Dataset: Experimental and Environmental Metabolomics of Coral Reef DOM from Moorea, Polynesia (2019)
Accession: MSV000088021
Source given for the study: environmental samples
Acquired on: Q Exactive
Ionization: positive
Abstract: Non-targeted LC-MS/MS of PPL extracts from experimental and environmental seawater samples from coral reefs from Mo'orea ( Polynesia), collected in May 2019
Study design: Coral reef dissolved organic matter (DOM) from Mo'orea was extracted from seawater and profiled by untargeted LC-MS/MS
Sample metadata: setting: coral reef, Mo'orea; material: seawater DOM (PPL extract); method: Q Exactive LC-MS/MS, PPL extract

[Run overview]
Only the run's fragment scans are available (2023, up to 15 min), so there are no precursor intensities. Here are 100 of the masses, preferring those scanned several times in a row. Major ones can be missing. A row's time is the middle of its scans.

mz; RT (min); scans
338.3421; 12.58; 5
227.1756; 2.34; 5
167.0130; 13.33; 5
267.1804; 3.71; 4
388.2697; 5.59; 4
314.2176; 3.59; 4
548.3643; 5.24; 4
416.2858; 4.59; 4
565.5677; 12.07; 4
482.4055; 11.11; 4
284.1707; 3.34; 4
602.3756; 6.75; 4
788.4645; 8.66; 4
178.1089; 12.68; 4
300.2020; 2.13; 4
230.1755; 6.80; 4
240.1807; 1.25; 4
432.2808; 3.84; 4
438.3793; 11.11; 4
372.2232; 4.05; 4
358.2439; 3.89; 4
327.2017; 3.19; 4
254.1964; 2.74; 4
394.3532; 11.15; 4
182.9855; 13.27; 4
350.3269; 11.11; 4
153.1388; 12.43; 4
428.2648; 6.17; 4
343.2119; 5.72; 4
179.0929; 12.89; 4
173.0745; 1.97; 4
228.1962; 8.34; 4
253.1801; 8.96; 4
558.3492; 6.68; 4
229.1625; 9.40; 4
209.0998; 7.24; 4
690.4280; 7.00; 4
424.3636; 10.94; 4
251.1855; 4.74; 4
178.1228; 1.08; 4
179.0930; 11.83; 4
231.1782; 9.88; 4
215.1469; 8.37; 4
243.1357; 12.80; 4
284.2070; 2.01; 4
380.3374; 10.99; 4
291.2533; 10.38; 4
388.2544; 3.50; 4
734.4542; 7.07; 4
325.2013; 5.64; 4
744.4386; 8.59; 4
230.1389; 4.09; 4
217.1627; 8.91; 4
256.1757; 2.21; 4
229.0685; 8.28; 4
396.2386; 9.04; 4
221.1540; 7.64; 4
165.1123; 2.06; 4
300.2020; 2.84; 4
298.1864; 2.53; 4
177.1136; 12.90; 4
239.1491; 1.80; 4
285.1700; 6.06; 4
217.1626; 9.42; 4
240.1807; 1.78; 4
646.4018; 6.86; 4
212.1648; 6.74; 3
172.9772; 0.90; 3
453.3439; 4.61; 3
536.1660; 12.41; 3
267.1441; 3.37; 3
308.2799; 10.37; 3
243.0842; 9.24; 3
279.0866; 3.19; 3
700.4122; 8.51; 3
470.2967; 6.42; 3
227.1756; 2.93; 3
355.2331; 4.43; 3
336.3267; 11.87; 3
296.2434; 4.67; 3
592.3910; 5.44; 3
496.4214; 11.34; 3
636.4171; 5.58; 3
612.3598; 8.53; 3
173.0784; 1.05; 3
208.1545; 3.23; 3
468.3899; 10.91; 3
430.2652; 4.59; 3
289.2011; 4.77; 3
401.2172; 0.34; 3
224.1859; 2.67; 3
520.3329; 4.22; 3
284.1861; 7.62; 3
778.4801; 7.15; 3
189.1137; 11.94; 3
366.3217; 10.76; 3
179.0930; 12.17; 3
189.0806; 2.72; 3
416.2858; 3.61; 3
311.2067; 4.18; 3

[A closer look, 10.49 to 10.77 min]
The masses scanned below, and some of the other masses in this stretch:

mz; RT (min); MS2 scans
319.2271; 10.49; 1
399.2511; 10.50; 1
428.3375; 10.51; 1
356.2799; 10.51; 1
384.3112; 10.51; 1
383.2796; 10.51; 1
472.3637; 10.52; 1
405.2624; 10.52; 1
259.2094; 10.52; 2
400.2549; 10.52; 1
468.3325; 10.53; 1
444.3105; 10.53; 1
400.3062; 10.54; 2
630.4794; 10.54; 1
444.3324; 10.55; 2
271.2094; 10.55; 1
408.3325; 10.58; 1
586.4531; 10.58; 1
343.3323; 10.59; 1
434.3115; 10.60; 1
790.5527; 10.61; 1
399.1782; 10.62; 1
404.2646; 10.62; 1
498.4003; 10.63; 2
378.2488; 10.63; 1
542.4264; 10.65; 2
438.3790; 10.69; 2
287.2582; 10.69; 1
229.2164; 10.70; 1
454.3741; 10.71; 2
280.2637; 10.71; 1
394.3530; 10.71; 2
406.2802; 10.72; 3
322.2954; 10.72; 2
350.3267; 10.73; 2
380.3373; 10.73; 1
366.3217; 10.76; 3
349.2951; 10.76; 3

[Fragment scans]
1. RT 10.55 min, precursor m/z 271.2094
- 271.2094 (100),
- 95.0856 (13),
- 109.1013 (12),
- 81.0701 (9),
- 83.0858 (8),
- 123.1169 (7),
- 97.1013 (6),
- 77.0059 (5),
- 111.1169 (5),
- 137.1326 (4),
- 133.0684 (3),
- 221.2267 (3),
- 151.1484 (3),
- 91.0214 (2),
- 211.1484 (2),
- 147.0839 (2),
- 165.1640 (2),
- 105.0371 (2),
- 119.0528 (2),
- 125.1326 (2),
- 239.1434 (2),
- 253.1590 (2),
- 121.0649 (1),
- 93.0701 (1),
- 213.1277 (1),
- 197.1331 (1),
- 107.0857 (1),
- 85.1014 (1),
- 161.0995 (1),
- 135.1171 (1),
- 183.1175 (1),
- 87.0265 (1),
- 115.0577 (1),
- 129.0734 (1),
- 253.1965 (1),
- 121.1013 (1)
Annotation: C16H31OS+; most likely C16H30OS as [M+H]+. No structure assigned. Estimated probability 0.88.
Peaks:
- 271.2094 = C16H31OS+ (precursor)
- 221.2267 = C16H29+ loss of H2OS
- 165.1640 = C12H21+
- 161.0995 = C8H17OS+
- 151.1484 = C11H19+
- 147.0839 = C7H15OS+
- 137.1326 = C10H17+
- 135.1171 = C10H15+
- 133.0684 = C6H13OS+
- 129.0734 = C7H13S+
- 125.1326 = C9H17+
- 123.1169 = C9H15+
- 121.1013 = C9H13+
- 119.0528 = C5H11OS+
- 115.0577 = C6H11S+
- 111.1169 = C8H15+
- 109.1013 = C8H13+
- 107.0857 = C8H11+
- 105.0371 = C4H9OS+
- 97.1013 = C7H13+
- 95.0856 = C7H11+
- 93.0701 = C7H9+
- 91.0214 = C3H7OS+
- 87.0265 = C4H7S+
- 85.1014 = C6H13+
- 83.0858 = C6H11+
- 81.0701 = C6H9+
- 77.0059 = C2H5OS+

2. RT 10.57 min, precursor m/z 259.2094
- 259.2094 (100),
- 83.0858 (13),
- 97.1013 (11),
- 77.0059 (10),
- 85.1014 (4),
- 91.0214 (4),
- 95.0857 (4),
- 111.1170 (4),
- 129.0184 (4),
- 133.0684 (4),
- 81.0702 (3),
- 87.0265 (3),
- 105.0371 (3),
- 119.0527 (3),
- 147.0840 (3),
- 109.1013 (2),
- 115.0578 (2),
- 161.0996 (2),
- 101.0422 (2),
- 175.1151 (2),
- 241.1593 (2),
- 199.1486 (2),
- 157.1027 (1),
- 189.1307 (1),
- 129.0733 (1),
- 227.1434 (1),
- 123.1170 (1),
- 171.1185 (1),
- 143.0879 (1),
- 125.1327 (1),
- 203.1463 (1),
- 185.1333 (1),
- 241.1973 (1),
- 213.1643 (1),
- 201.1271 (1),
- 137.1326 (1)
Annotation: C15H31OS+; most likely C15H30OS as [M+H]+. No structure assigned. Estimated probability 0.91.
Peaks:
- 259.2094 = C15H31OS+ (precursor)
- 203.1463 = C11H23OS+ loss of C4H8
- 189.1307 = C10H21OS+ loss of C5H10
- 175.1151 = C9H19OS+ loss of C6H12
- 161.0996 = C8H17OS+ loss of C7H14
- 147.0840 = C7H15OS+
- 137.1326 = C10H17+
- 133.0684 = C6H13OS+
- 129.0733 = C7H13S+
- 125.1327 = C9H17+
- 123.1170 = C9H15+
- 119.0527 = C5H11OS+
- 115.0578 = C6H11S+
- 111.1170 = C8H15+
- 109.1013 = C8H13+
- 105.0371 = C4H9OS+
- 101.0422 = C5H9S+
- 97.1013 = C7H13+
- 95.0857 = C7H11+
- 91.0214 = C3H7OS+
- 87.0265 = C4H7S+
- 85.1014 = C6H13+
- 83.0858 = C6H11+
- 81.0702 = C6H9+
- 77.0059 = C2H5OS+

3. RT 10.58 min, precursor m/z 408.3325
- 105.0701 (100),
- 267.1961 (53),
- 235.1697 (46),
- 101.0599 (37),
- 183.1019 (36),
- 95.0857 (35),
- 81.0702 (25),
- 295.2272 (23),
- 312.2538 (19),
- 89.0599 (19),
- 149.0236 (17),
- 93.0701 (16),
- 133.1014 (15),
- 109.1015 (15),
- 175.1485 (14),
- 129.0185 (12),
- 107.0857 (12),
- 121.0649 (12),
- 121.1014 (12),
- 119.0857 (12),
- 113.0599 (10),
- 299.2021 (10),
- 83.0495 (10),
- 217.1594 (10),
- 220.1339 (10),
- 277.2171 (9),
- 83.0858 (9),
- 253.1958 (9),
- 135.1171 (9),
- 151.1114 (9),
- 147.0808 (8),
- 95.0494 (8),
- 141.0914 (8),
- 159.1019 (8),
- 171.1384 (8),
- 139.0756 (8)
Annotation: C21H46NO6+; most likely C21H42O6 as [M+NH4]+. No structure assigned. A better scan would help confirm this. Estimated probability 0.91.
Peaks:
- 312.2538 = C18H34NO3+
- 295.2272 = C18H31O3+
- 277.2171 = C18H29O2+
- 217.1594 = C15H21O+
- 183.1019 = C10H15O3+
- 175.1485 = C13H19+
- 171.1384 = C10H19O2+
- 159.1019 = C8H15O3+
- 151.1114 = C10H15O+
- 147.0808 = C10H11O+
- 141.0914 = C8H13O2+
- 139.0756 = C8H11O2+
- 135.1171 = C10H15+
- 133.1014 = C10H13+
- 129.0185 = C5H5O4+
- 121.1014 = C9H13+
- 121.0649 = C8H9O+
- 119.0857 = C9H11+
- 113.0599 = C6H9O2+
- 109.1015 = C8H13+
- 107.0857 = C8H11+
- 105.0701 = C8H9+
- 101.0599 = C5H9O2+
- 95.0857 = C7H11+
- 95.0494 = C6H7O+
- 93.0701 = C7H9+
- 83.0858 = C6H11+
- 83.0495 = C5H7O+
- 81.0702 = C6H9+

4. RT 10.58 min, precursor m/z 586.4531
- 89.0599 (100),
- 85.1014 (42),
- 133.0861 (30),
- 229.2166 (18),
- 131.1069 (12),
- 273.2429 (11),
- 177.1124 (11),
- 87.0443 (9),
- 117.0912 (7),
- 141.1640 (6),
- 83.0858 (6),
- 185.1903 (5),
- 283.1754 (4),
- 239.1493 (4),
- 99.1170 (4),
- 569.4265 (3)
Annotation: Tentatively CCCCCCCCCCCOCCOCCOCCOCCOCCOCCOCCOCCOCCO or a related isomer (C29H60O10, [M+NH4]+). Estimated probability 0.51. Class: Organooxygen compounds.
Peaks:
- 283.1754 = C12H27O7+
- 273.2429 = C16H33O3+
- 239.1493 = C10H23O6+
- 229.2166 = C14H29O2+
- 185.1903 = C12H25O+
- 177.1124 = C8H17O4+
- 141.1640 = C10H21+
- 133.0861 = C6H13O3+
- 131.1069 = C7H15O2+
- 117.0912 = C6H13O2+
- 99.1170 = C7H15+
- 89.0599 = C4H9O2+
- 87.0443 = C4H7O2+
- 85.1014 = C6H13+
- 83.0858 = C6H11+

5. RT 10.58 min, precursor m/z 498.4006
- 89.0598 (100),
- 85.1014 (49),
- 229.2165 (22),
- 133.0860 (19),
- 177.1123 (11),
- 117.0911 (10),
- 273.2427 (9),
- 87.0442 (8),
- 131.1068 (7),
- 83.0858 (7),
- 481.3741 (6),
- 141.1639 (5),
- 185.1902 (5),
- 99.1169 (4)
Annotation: Tentatively CCCCCCCCCCCOCCOCCOCCOCCOCCOCCOCCO or a related isomer (C25H52O8, [M+NH4]+). Estimated probability 0.51. Class: Organooxygen compounds.
Peaks:
- 481.3741 = C25H53O8+ loss of NH3
- 273.2427 = C16H33O3+
- 229.2165 = C14H29O2+
- 185.1902 = C12H25O+
- 177.1123 = C8H17O4+
- 141.1639 = C10H21+
- 133.0860 = C6H13O3+
- 131.1068 = C7H15O2+
- 117.0911 = C6H13O2+
- 89.0598 = C4H9O2+
- 87.0442 = C4H7O2+
- 85.1014 = C6H13+
- 83.0858 = C6H11+

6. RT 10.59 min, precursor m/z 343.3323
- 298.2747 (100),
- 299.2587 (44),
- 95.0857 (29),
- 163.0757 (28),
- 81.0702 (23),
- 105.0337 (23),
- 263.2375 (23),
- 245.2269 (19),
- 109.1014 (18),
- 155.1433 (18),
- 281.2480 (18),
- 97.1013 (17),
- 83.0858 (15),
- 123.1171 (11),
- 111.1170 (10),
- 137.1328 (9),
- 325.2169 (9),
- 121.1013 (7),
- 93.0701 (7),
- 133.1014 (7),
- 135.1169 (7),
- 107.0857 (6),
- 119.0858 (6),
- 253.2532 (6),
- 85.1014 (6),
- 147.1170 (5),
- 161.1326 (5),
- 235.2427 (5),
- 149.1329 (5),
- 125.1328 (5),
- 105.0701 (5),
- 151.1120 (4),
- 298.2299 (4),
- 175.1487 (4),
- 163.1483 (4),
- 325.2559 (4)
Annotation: Best ion formula, uncertain: C20H43N2O2+. This spectrum alone may not be enough to confirm it. Estimated probability 0.59.
Peaks:
- 298.2747 = C18H36NO2+ loss of C2H7N
- 253.2532 = C17H33O+ loss of C3H10N2O
- 235.2427 = C17H31+
- 175.1487 = C13H19+
- 163.1483 = C12H19+
- 161.1326 = C12H17+
- 155.1433 = C10H19O+
- 151.1120 = C10H15O+
- 149.1329 = C11H17+
- 147.1170 = C11H15+
- 137.1328 = C10H17+
- 135.1169 = C10H15+
- 133.1014 = C10H13+
- 125.1328 = C9H17+
- 123.1171 = C9H15+
- 121.1013 = C9H13+
- 119.0858 = C9H11+
- 111.1170 = C8H15+
- 109.1014 = C8H13+
- 107.0857 = C8H11+
- 105.0701 = C8H9+
- 97.1013 = C7H13+
- 95.0857 = C7H11+
- 93.0701 = C7H9+
- 85.1014 = C6H13+
- 83.0858 = C6H11+
- 81.0702 = C6H9+

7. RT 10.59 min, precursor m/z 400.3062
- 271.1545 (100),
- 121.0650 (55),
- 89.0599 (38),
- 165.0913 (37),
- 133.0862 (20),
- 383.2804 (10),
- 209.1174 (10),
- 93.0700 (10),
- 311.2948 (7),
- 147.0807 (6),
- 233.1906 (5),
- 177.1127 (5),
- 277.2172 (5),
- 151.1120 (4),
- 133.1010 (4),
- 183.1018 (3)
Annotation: Tentatively Triton X-45(n=4), CC(C)(C)CC(C)(C)c1ccc(OCCOCCOCCOCCO)cc1 or a related isomer (C22H38O5, [M+NH4]+). Estimated probability 0.51.
Peaks:
- 383.2804 = C22H39O5+ loss of NH3
- 311.2948 = C20H39O2+ loss of C2H3NO3
- 271.1545 = C14H23O5+
- 209.1174 = C12H17O3+
- 165.0913 = C10H13O2+
- 147.0807 = C10H11O+
- 121.0650 = C8H9O+
- 93.0700 = C7H9+
Possible structures for C22H38O5 [M+NH4]+ (probability):
- 35% Triton X-45(n=4), CC(C)(C)CC(C)(C)c1ccc(OCCOCCOCCOCCO)cc1
- 65% not listed

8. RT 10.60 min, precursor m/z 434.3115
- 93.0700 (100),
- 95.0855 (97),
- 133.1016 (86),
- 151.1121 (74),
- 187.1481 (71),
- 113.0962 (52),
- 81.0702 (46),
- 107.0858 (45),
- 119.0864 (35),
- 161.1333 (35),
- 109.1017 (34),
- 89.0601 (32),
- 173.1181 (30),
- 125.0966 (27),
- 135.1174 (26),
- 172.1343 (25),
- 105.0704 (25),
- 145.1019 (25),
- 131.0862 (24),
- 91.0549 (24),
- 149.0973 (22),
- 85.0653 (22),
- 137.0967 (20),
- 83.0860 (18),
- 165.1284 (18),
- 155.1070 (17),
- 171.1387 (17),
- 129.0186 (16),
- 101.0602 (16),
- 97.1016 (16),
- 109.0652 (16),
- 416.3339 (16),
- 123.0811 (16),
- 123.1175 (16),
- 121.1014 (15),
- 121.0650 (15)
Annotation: Best ion formula, uncertain: C22H44NO7+. Estimated probability 0.85.
Peaks:
- 187.1481 = C14H19+
- 173.1181 = C9H17O3+
- 172.1343 = C9H18NO2+
- 171.1387 = C10H19O2+
- 165.1284 = C11H17O+
- 161.1333 = C12H17+
- 155.1070 = C9H15O2+
- 151.1121 = C10H15O+
- 149.0973 = C10H13O+
- 145.1019 = C11H13+
- 137.0967 = C9H13O+
- 135.1174 = C10H15+
- 133.1016 = C10H13+
- 131.0862 = C10H11+
- 129.0186 = C5H5O4+
- 125.0966 = C8H13O+
- 123.1175 = C9H15+
- 123.0811 = C8H11O+
- 121.1014 = C9H13+
- 121.0650 = C8H9O+
- 119.0864 = C9H11+
- 113.0962 = C7H13O+
- 109.1017 = C8H13+
- 109.0652 = C7H9O+
- 107.0858 = C8H11+
- 105.0704 = C8H9+
- 101.0602 = C5H9O2+
- 97.1016 = C7H13+
- 95.0855 = C7H11+
- 93.0700 = C7H9+
- 91.0549 = C7H7+
- 89.0601 = C4H9O2+
- 85.0653 = C5H9O+
- 83.0860 = C6H11+
- 81.0702 = C6H9+

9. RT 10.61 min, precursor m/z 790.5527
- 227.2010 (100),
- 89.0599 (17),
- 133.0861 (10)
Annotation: [M+NH4]+ of C38H76O15; probably CCCCCCCCCCCC(=O)OCCOCCOCCOCCOCCOCCOCCOCCOCCOCCOCCOCCOCCO or a near isomer. Estimated probability 0.73.
Peaks:
- 227.2010 = C14H27O2+
- 133.0861 = C6H13O3+
- 89.0599 = C4H9O2+

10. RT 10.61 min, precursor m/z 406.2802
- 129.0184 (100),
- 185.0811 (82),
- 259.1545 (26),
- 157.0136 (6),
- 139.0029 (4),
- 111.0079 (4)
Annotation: C20H40NO7+; most likely C20H36O7 as [M+NH4]+. No structure assigned. Estimated probability 0.99. Class: Carboxylic acids and derivatives.
Peaks:
- 259.1545 = C13H23O5+
- 185.0811 = C9H13O4+
- 157.0136 = C6H5O5+
- 129.0184 = C5H5O4+
Possible structures for C20H36O7 [M+NH4]+ (probability):
- 28% CCCCCCOC(=O)C(O)(CC(=O)OCCCC)CC(=O)OCCCC
- 15% CCCCCCOC(=O)CC(O)(CC(=O)OCCCC)C(=O)OCCCC (in silico)
- 4% tributyl 2-ethoxypropane-1,2,3-tricarboxylate, CCCCOC(=O)CC(CC(=O)OCCCC)(OCC)C(=O)OCCCC
- 53% not listed

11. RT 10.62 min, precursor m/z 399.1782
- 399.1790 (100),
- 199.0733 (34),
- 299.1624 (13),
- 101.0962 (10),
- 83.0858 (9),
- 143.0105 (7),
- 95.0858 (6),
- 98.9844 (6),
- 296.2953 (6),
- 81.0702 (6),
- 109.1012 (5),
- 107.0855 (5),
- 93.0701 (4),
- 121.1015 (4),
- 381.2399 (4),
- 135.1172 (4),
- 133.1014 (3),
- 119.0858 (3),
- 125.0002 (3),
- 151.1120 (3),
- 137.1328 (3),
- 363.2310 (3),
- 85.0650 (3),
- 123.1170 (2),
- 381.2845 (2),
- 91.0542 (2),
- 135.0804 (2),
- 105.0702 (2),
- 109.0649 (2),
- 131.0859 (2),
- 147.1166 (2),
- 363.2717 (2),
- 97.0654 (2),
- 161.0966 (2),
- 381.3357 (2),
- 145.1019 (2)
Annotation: Best ion formula, uncertain: C21H28NaO6+. A better scan would help confirm this. Estimated probability 0.77.
Peaks:
- 399.1790 = C21H28NaO6+ (precursor)
- 299.1624 = C17H24NaO3+
- 199.0733 = C11H12NaO2+
- 161.0966 = C11H13O+
- 151.1120 = C10H15O+
- 147.1166 = C11H15+
- 145.1019 = C11H13+
- 143.0105 = C7H4NaO2+
- 137.1328 = C10H17+
- 135.1172 = C10H15+
- 135.0804 = C9H11O+
- 133.1014 = C10H13+
- 131.0859 = C10H11+
- 123.1170 = C9H15+
- 121.1015 = C9H13+
- 119.0858 = C9H11+
- 109.1012 = C8H13+
- 109.0649 = C7H9O+
- 107.0855 = C8H11+
- 105.0702 = C8H9+
- 101.0962 = C6H13O+
- 97.0654 = C6H9O+
- 95.0858 = C7H11+
- 93.0701 = C7H9+
- 91.0542 = C7H7+
- 85.0650 = C5H9O+
- 83.0858 = C6H11+
- 81.0702 = C6H9+

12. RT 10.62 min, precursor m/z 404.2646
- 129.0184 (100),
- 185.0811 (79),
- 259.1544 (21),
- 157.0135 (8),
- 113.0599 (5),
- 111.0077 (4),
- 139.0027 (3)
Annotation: C20H38NO7+; most likely C20H34O7 as [M+NH4]+. No structure assigned. Estimated probability 0.86.
Peaks:
- 259.1544 = C13H23O5+
- 185.0811 = C9H13O4+
- 157.0135 = C6H5O5+
- 129.0184 = C5H5O4+
- 113.0599 = C6H9O2+

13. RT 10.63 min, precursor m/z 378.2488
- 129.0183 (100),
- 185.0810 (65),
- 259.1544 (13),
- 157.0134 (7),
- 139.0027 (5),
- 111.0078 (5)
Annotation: C18H32O7, seen as [M+NH4]+. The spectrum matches Tributyl citrate, CCCCOC(=O)CC(O)(CC(=O)OCCCC)C(=O)OCCCC (MSI level 2). Class: Carboxylic acids and derivatives.
Peaks:
- 259.1544 = C13H23O5+
- 185.0810 = C9H13O4+
- 157.0134 = C6H5O5+
- 129.0183 = C5H5O4+
- 111.0078 = C5H3O3+

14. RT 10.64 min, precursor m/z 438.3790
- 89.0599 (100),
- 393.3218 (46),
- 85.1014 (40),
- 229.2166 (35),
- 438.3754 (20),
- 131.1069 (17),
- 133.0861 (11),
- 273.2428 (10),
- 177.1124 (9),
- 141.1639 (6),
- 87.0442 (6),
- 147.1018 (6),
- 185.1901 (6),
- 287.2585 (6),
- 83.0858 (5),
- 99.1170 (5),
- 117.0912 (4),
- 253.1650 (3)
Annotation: C23H52NO6+; most likely C23H48O6 as [M+NH4]+. No structure assigned. Estimated probability 0.99. Class: Organooxygen compounds.
Peaks:
- 438.3754 = C23H52NO6+ (precursor)
- 393.3218 = C21H45O6+ loss of C2H7N
- 229.2166 = C14H29O2+
- 185.1901 = C12H25O+
- 147.1018 = C7H15O3+
- 141.1639 = C10H21+
- 131.1069 = C7H15O2+
- 99.1170 = C7H15+
- 87.0442 = C4H7O2+
- 85.1014 = C6H13+
- 83.0858 = C6H11+

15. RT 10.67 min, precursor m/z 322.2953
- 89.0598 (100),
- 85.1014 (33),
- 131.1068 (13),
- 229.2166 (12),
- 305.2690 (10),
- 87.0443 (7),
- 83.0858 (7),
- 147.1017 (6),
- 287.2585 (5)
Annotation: C17H40NO4+; most likely C17H36O4 as [M+NH4]+. No structure assigned. Estimated probability 0.99.
Peaks:
- 305.2690 = C17H37O4+ loss of NH3
- 287.2585 = C17H35O3+ loss of H2O + NH3
- 229.2166 = C14H29O2+
- 147.1017 = C7H15O3+
- 131.1068 = C7H15O2+
- 87.0443 = C4H7O2+
- 85.1014 = C6H13+
- 83.0858 = C6H11+
Possible structures for C17H36O4 [M+NH4]+ (probability):
- 16% CCCCCCCCCCOCCOCCOCC(C)O (in silico)
- 84% not listed

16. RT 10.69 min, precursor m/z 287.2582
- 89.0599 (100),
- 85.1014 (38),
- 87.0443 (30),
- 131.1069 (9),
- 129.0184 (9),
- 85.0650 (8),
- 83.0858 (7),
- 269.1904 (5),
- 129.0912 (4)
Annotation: Elutes with scan 15, and together they fit one molecule, C17H36O4, as [M+NH4]+ there and [M+H-H2O]+ here. So this ion is probably C17H35O3+.
Peaks:
- 131.1069 = C7H15O2+
- 129.0912 = C7H13O2+
- 87.0443 = C4H7O2+
- 85.1014 = C6H13+
- 85.0650 = C5H9O+
- 83.0858 = C6H11+
Possible structures for C17H34O3 [M+H]+ (probability):
- 44% 1-[2-(2-prop-2-enoxyethoxy)ethoxy]decane, C=CCOCCOCCOCCCCCCCCCC
- 56% not listed

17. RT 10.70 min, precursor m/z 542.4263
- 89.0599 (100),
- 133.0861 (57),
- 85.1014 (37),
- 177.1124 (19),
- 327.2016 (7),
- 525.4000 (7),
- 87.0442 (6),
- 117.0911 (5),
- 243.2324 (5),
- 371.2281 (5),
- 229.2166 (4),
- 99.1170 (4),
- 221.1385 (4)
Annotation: Tentatively CCCCCCCCCCCOCCOCCOCCOCCOCCOCCOCCOCCO or a related isomer (C27H56O9, [M+NH4]+). Estimated probability 0.50. Class: Organooxygen compounds.
Peaks:
- 525.4000 = C27H57O9+ loss of NH3
- 371.2281 = C16H35O9+
- 327.2016 = C14H31O8+
- 243.2324 = C15H31O2+
- 229.2166 = C14H29O2+
- 177.1124 = C8H17O4+
- 133.0861 = C6H13O3+
- 117.0911 = C6H13O2+
- 89.0599 = C4H9O2+
- 87.0442 = C4H7O2+
- 85.1014 = C6H13+

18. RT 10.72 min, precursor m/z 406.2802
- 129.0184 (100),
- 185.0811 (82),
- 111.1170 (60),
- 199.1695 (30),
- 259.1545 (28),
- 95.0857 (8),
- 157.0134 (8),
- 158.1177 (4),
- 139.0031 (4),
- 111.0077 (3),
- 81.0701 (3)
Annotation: C20H40NO7+; most likely C20H36O7 as [M+NH4]+. No structure assigned. Estimated probability 0.98.
Peaks:
- 259.1545 = C13H23O5+
- 199.1695 = C12H23O2+
- 185.0811 = C9H13O4+
- 157.0134 = C6H5O5+
- 129.0184 = C5H5O4+
- 111.1170 = C8H15+
- 95.0857 = C7H11+

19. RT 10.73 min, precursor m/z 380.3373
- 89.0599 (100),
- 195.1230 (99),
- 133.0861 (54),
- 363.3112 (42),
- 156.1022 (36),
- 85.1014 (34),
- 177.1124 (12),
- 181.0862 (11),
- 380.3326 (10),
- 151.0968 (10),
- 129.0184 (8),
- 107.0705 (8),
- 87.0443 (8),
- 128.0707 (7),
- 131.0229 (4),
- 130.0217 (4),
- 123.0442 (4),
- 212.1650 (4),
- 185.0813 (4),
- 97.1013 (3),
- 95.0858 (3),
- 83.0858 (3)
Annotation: Ion formula C20H46NO5+; adduct and structure open. Estimated probability 1.00. Class: Organooxygen compounds.
Peaks:
- 363.3112 = C20H43O5+ loss of NH3
- 195.1230 = C8H19O5+
- 156.1022 = C8H14NO2+
- 151.0968 = C6H15O4+
- 107.0705 = C4H11O3+
- 87.0443 = C4H7O2+
- 85.1014 = C6H13+

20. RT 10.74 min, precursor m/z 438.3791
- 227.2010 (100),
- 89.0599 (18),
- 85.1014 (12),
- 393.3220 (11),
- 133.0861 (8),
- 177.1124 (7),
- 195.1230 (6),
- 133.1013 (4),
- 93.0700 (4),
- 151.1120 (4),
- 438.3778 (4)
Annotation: C23H52NO6+; most likely C23H48O6 as [M+NH4]+. No structure assigned. Estimated probability 0.73.
Peaks:
- 438.3778 = C23H52NO6+ (precursor)
- 393.3220 = C21H45O6+ loss of C2H7N
- 227.2010 = C14H27O2+
- 195.1230 = C8H19O5+
- 133.1013 = C10H13+
- 93.0700 = C7H9+
- 85.1014 = C6H13+

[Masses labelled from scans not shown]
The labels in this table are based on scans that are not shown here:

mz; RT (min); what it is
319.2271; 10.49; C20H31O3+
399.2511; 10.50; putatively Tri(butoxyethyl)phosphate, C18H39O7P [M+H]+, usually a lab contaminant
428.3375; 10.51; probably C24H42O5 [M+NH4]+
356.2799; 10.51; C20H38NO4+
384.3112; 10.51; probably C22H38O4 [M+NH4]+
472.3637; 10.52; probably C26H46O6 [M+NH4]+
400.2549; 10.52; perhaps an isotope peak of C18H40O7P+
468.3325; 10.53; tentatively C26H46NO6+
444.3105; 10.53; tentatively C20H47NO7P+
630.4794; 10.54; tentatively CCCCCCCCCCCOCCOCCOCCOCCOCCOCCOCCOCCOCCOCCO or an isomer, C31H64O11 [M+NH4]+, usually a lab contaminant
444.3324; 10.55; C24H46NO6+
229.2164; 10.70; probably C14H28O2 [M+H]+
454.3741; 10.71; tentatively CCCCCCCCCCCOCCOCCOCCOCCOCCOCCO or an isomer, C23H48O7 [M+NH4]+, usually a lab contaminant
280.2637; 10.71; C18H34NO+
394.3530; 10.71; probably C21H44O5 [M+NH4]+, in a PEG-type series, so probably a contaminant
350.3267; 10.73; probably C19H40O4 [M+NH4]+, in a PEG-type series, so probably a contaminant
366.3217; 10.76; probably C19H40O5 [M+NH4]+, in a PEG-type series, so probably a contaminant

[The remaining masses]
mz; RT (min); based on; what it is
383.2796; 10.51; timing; probably [M+H]+ of the molecule that gives 400.3062 (tentatively Triton X-45(n=4) or an isomer), usually a lab contaminant
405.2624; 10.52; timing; probably [M+Na]+ of the molecule that gives 400.3062 (tentatively Triton X-45(n=4) or an isomer), usually a lab contaminant
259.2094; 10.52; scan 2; probably C15H30OS [M+H]+
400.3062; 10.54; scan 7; tentatively Triton X-45(n=4) or an isomer, C22H38O5 [M+NH4]+, usually a lab contaminant
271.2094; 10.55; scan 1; probably C16H30OS [M+H]+
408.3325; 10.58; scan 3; probably C21H42O6 [M+NH4]+
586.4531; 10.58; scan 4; tentatively CCCCCCCCCCCOCCOCCOCCOCCOCCOCCOCCOCCOCCO or an isomer, C29H60O10 [M+NH4]+, usually a lab contaminant
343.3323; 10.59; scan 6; tentatively C20H43N2O2+
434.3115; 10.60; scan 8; tentatively C22H44NO7+
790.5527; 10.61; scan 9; likely CCCCCCCCCCCC(=O)OCCOCCOCCOCCOCCOCCOCCOCCOCCOCCOCCOCCOCCO or an isomer, C38H76O15 [M+NH4]+, usually a lab contaminant
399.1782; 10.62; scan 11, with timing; tentatively C21H28NaO6+, though it may just be [M+K]+ of the molecule that gives 378.2488 (putatively Tributyl citrate), usually a lab contaminant
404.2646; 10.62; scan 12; probably C20H34O7 [M+NH4]+
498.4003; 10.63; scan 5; tentatively CCCCCCCCCCCOCCOCCOCCOCCOCCOCCOCCO or an isomer, C25H52O8 [M+NH4]+, usually a lab contaminant
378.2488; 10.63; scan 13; putatively Tributyl citrate, C18H32O7 [M+NH4]+, usually a lab contaminant
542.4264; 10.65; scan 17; tentatively CCCCCCCCCCCOCCOCCOCCOCCOCCOCCOCCOCCO or an isomer, C27H56O9 [M+NH4]+, usually a lab contaminant
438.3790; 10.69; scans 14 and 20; probably C23H48O6 [M+NH4]+, in a PEG-type series, so probably a contaminant
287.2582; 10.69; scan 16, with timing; probably [M+H-H2O]+ of the molecule that gives 322.2954 (C17H36O4), in a PEG-type series, so probably a contaminant
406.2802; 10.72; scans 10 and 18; probably C20H36O7 [M+NH4]+
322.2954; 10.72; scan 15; probably C17H36O4 [M+NH4]+, in a PEG-type series, so probably a contaminant
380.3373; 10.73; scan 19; C20H46NO5+, in a PEG-type series, so probably a contaminant
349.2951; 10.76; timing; probably [M+H]+ of the molecule that gives 366.3217 (C19H40O5), in a PEG-type series, so probably a contaminant

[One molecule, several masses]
- At 10.54 min, 3 masses probably come from one molecule, tentatively Triton X-45(n=4) or an isomer (C22H38O5), usually a lab contaminant: 400.3062 [M+NH4]+, 383.2796 [M+H]+ and 405.2624 [M+Na]+.
- At 10.72 min, 2 masses probably come from one molecule, C17H36O4, in a PEG-type series, so probably a contaminant: 322.2954 [M+NH4]+ and 287.2582 [M+H-H2O]+.
- At 10.76 min, 2 masses probably come from one molecule, C19H40O5, in a PEG-type series, so probably a contaminant: 366.3217 [M+NH4]+ and 349.2951 [M+H]+.